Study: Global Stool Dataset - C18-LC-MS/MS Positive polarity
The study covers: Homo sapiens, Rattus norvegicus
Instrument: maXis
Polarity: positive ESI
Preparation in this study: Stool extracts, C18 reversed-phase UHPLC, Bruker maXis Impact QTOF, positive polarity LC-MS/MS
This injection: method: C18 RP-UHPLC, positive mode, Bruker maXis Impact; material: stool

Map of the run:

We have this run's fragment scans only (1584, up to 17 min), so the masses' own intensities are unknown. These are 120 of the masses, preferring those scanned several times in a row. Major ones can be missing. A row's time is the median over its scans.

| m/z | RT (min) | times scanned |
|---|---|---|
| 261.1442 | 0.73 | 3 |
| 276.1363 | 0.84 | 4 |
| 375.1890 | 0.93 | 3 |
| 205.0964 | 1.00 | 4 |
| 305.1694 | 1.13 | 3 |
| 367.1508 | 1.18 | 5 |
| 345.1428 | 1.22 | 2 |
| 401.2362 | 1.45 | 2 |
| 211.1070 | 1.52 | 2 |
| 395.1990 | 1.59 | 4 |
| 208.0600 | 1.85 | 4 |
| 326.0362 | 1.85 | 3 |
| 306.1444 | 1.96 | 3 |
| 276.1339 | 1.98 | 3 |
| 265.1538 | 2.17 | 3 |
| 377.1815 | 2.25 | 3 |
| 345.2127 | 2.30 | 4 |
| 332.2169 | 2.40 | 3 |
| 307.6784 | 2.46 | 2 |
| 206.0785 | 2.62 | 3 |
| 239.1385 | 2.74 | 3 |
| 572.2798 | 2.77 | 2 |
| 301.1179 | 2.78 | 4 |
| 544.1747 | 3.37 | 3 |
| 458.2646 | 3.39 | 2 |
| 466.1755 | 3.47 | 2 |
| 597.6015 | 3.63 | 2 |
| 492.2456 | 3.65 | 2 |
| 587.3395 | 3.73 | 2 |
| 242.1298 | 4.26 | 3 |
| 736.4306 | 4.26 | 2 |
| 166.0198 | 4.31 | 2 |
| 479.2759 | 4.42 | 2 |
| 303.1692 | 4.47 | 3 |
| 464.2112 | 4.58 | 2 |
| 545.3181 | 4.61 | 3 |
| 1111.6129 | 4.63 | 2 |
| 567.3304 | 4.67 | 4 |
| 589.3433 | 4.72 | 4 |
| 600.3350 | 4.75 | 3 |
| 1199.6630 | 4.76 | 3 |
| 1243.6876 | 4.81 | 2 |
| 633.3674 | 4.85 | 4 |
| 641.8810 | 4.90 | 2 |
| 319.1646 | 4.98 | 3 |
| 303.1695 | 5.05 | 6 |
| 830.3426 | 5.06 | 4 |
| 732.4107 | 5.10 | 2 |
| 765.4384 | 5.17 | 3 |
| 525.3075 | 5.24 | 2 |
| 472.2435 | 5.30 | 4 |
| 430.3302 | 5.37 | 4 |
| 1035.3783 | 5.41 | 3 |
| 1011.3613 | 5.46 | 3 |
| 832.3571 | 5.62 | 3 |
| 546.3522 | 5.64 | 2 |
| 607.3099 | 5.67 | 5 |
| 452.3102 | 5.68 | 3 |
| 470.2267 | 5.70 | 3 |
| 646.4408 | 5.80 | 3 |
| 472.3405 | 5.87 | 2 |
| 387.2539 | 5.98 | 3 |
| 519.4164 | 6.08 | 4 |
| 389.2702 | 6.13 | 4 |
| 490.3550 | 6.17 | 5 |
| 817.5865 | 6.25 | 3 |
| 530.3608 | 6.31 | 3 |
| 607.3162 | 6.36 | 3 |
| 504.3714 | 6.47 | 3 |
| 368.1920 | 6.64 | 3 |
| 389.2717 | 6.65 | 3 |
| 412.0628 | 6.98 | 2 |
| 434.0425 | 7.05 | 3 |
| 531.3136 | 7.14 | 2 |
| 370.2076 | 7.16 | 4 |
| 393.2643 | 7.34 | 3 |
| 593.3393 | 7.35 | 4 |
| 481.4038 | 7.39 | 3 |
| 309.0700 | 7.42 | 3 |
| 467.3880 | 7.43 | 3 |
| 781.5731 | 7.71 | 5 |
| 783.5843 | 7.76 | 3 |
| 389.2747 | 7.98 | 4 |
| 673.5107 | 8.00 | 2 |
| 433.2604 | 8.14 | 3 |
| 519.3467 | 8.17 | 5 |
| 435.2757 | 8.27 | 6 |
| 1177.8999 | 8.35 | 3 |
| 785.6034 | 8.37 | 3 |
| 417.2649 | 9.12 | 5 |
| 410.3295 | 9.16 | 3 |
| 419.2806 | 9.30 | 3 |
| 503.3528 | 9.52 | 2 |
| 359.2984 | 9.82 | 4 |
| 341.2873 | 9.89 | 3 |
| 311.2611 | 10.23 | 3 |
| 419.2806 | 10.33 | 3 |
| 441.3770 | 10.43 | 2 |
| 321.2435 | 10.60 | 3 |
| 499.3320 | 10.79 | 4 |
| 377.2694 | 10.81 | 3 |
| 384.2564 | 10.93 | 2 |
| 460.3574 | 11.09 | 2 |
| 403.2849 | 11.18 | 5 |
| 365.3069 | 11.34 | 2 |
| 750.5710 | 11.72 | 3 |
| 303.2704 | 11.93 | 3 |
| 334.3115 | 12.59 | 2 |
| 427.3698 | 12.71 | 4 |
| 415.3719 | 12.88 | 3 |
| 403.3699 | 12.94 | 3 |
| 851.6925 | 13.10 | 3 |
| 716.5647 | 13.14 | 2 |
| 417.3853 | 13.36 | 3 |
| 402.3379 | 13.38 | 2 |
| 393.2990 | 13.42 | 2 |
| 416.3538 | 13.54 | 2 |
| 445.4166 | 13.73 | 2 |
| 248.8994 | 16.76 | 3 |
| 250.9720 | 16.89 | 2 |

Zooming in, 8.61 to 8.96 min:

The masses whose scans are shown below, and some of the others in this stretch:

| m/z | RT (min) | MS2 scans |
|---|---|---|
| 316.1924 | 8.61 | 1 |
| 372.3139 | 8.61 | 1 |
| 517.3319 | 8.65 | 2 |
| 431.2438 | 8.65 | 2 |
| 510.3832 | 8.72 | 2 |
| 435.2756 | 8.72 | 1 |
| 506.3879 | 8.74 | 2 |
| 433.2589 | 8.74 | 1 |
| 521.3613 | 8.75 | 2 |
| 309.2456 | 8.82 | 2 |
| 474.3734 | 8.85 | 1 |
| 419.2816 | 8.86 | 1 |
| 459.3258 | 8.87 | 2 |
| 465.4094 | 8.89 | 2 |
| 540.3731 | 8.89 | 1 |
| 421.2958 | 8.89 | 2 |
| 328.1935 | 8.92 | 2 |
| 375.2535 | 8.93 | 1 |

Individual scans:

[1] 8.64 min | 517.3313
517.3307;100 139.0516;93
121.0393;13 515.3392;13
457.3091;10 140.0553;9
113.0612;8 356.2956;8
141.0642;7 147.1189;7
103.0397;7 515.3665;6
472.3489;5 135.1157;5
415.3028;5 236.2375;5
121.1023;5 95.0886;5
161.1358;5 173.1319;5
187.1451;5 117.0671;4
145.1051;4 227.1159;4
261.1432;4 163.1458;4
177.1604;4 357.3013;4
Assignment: Mass differences fit C2H4O2 to 457.3091. Fragment formulas: 139.0516 C6H7N2O2+, 121.0393 C6H5N2O+. Best ion formula, uncertain: C29H45N2O6+.

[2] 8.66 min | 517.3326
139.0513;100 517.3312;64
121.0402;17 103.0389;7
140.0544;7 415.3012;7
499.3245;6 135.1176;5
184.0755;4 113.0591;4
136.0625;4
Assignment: Low-mass fragments fit 103.0389 C4H7O3+. Ranked ion formulas (unconfirmed): C26H49N2O6S+ 0.42. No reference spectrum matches.

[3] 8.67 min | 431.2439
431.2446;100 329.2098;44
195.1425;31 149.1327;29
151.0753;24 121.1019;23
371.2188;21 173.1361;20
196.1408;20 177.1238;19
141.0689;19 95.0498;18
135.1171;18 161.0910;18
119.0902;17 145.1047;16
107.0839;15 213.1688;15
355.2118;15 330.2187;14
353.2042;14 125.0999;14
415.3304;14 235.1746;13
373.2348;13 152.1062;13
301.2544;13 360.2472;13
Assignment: Mass differences fit C2H4O2 to 371.2188. Assigned ions: 151.0753 C9H11O2+, 149.1327 C11H17+. Best ion formula, uncertain: C23H36NaO6+.

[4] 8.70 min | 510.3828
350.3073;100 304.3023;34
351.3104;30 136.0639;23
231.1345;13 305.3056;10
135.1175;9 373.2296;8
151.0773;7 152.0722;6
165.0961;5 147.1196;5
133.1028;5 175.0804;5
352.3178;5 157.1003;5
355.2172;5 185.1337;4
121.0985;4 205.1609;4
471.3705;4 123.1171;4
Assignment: Low-mass fragments fit 152.0722 C8H10NO2+, 135.1175 C10H15+, 133.1028 C10H13+. No confident formula. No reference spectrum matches.

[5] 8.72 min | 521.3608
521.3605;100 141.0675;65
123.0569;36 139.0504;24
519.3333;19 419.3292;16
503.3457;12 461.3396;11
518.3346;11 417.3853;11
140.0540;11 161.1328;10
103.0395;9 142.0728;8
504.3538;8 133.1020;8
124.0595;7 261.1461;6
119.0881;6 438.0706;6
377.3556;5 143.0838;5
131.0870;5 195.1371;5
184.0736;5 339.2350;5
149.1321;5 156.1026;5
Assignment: Mass differences fit H2O to 503.3457, C2H4O2 to 461.3396. Low-mass fragments fit 133.1020 C10H13+, 131.0870 C10H11+, 103.0395 C4H7O3+. Ranked ion formulas (unconfirmed): C29H49N2O6+ 0.14. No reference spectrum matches.

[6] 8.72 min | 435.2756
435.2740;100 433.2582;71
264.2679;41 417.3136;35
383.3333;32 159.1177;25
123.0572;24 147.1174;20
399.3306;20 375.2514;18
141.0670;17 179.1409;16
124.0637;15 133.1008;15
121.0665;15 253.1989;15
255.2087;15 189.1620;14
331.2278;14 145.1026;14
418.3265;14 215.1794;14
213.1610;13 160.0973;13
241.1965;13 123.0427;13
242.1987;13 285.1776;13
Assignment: Mass differences fit C2H4O2 to 375.2514, C6H12O6 to 255.2087. Low-mass fragments fit 159.1177 C12H15+, 147.1174 C11H15+, 145.1026 C11H13+. No confident formula. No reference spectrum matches.

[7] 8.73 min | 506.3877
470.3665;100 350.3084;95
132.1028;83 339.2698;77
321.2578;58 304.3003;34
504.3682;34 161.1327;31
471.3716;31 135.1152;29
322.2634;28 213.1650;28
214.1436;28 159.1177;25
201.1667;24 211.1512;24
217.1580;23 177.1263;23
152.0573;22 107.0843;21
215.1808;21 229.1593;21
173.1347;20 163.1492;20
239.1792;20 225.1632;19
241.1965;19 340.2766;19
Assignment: Mass differences fit 2 H2O to 470.3665. Likely leucinodeoxycholic acid, CC(C)CC(NC(=O)CCC(C)C1CCC2C3CCC4CC(O)CCC4(C)C3CC(O)C12C)C(=O)O or a close isomer (C30H51NO5, [M+H]+).

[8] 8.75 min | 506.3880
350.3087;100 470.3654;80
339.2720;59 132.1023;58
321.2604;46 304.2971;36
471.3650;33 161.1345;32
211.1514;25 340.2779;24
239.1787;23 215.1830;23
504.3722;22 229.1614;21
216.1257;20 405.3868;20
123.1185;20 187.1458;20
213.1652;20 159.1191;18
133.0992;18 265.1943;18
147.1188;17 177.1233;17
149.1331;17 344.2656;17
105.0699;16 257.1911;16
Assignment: Mass differences fit 2 H2O to 470.3654. Fragment formulas: 470.3654 C30H48NO3+, 350.3087 C22H40NO2+. [M+H]+ of C30H51NO5; a weak lead is leucinodeoxycholic acid, CC(C)CC(NC(=O)CCC(C)C1CCC2C3CCC4CC(O)CCC4(C)C3CC(O)C12C)C(=O)O or something close to it.

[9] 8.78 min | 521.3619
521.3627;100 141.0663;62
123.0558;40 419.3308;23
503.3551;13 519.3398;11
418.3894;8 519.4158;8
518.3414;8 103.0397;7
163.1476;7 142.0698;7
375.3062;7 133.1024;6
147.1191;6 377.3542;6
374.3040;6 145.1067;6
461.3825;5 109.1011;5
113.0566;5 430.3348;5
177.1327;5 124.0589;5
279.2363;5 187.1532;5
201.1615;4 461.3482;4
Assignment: Low-mass fragments fit 133.1024 C10H13+, 103.0397 C4H7O3+. Ranked ion formulas (unconfirmed): C26H53N2O6S+ 0.16. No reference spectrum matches.

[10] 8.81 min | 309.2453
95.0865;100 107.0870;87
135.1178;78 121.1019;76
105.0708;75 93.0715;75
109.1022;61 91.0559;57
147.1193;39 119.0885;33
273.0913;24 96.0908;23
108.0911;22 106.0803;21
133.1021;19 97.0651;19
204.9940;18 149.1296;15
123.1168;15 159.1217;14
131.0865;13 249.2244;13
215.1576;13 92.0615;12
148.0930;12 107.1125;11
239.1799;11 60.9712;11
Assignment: The ion is C19H33O3+.

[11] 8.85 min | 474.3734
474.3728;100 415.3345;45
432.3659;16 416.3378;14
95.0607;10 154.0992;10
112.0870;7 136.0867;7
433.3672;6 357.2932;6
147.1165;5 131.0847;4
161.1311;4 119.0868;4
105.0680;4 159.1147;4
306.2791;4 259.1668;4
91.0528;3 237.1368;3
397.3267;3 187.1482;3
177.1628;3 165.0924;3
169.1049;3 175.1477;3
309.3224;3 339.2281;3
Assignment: Low-mass fragments fit 119.0868 C9H11+, 95.0607 C5H7N2+. No confident formula. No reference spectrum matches.

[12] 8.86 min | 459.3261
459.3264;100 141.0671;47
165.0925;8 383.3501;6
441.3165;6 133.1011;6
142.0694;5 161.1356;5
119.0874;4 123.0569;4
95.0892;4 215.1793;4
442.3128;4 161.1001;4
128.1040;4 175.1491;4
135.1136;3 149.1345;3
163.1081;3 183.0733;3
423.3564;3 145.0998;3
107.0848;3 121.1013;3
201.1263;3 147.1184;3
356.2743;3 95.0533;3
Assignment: Mass differences fit H2O to 441.3165. Best ion formula, uncertain: C27H43N2O4+. This scan alone may not settle the call.

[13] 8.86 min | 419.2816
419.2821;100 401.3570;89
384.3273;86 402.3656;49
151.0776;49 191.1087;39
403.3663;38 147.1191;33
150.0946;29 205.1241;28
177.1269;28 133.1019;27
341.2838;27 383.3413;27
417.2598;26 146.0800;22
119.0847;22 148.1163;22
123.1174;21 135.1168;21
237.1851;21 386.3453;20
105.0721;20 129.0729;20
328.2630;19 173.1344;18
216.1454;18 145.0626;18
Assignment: Low-mass fragments fit 133.1019 C10H13+, 123.1174 C9H15+. No confident formula. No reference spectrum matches.

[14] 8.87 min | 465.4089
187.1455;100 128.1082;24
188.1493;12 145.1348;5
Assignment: Ranked ion formulas (unconfirmed): C28H53N2O3+ 0.75. Top candidate: [M+H]+ of C28H52N2O3. Assuming C28H53N2O3+: fragments: 187.1455 C9H19N2O2+, 145.1348 C7H17N2O+, 128.1082 C7H14NO+. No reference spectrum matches.

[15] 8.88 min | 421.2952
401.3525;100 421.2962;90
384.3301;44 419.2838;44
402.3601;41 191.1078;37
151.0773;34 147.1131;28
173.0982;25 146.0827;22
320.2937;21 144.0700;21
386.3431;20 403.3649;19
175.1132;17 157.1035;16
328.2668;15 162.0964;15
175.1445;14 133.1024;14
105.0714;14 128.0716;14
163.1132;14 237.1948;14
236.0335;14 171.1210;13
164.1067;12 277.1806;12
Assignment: Low-mass fragments fit 133.1024 C10H13+, 105.0714 C8H9+. No confident formula. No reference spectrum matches.

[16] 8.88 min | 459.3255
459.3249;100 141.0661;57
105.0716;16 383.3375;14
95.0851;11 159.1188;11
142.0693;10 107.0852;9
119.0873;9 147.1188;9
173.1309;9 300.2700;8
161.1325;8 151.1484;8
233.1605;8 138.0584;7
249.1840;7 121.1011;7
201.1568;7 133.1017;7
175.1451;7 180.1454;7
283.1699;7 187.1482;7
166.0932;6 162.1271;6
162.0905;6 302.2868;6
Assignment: Best ion formula, uncertain: C27H43N2O4+. This scan alone may not settle the call.

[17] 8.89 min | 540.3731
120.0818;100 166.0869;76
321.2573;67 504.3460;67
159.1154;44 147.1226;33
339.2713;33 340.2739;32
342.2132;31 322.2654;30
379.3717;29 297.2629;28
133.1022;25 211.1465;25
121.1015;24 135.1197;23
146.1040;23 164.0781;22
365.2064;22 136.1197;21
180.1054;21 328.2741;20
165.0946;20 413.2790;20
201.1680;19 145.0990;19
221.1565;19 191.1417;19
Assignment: Assigned ions: 504.3460 C33H46NO3+, 321.2573 C24H33+, 166.0869 C9H12NO2+, 120.0818 C8H10N+. [M+H]+ of C33H49NO5; a weak lead is Phe-DCA, CC(CCC(=O)NC(Cc1ccccc1)C(=O)O)C1CCC2C3CCC4CC(O)CCC4(C)C3CC(O)C12C or something close to it.

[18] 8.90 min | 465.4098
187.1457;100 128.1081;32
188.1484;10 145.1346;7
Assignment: Ranked ion formulas (unconfirmed): C28H53N2O3+ 0.41. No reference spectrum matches.

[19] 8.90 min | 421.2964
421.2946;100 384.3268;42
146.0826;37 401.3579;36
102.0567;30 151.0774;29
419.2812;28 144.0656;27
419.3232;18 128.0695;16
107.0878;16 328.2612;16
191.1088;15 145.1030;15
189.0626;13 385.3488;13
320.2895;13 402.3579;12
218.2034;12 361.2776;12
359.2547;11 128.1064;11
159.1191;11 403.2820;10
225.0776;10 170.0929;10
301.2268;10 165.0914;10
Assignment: Mass differences fit H2O to 403.2820. Low-mass fragments fit 102.0567 C4H8NO2+. No confident formula. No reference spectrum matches.

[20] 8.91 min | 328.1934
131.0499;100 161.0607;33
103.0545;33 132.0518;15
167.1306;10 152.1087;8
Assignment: Assigned ions: 161.0607 C10H9O2+, 131.0499 C9H7O+. The ion is C20H26NO3+. Class: Benzodioxoles.

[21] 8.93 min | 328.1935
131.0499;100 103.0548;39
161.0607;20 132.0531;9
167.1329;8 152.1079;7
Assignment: The ion is C20H26NO3+.

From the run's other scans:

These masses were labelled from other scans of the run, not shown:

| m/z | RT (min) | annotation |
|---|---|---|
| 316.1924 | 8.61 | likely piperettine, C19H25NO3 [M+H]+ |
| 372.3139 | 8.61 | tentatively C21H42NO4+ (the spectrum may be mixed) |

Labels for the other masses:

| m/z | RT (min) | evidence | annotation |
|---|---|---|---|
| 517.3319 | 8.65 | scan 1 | tentatively C29H45N2O6+ |
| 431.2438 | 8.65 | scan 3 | tentatively C23H36NaO6+ |
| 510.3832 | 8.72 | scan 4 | unknown |
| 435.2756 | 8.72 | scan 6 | unknown |
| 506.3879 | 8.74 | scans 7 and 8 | likely leucinodeoxycholic acid or an isomer, C30H51NO5 [M+H]+ |
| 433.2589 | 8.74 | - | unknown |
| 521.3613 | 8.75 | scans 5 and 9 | unknown |
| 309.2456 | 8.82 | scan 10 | C19H33O3+ |
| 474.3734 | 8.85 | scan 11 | unknown |
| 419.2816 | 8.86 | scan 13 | unknown |
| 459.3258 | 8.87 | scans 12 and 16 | tentatively C27H43N2O4+ |
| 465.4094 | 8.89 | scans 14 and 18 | unknown |
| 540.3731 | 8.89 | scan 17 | tentatively Phe-DCA or an isomer, C33H49NO5 [M+H]+ |
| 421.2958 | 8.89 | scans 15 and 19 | unknown |
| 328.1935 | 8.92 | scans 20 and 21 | C20H26NO3+ |
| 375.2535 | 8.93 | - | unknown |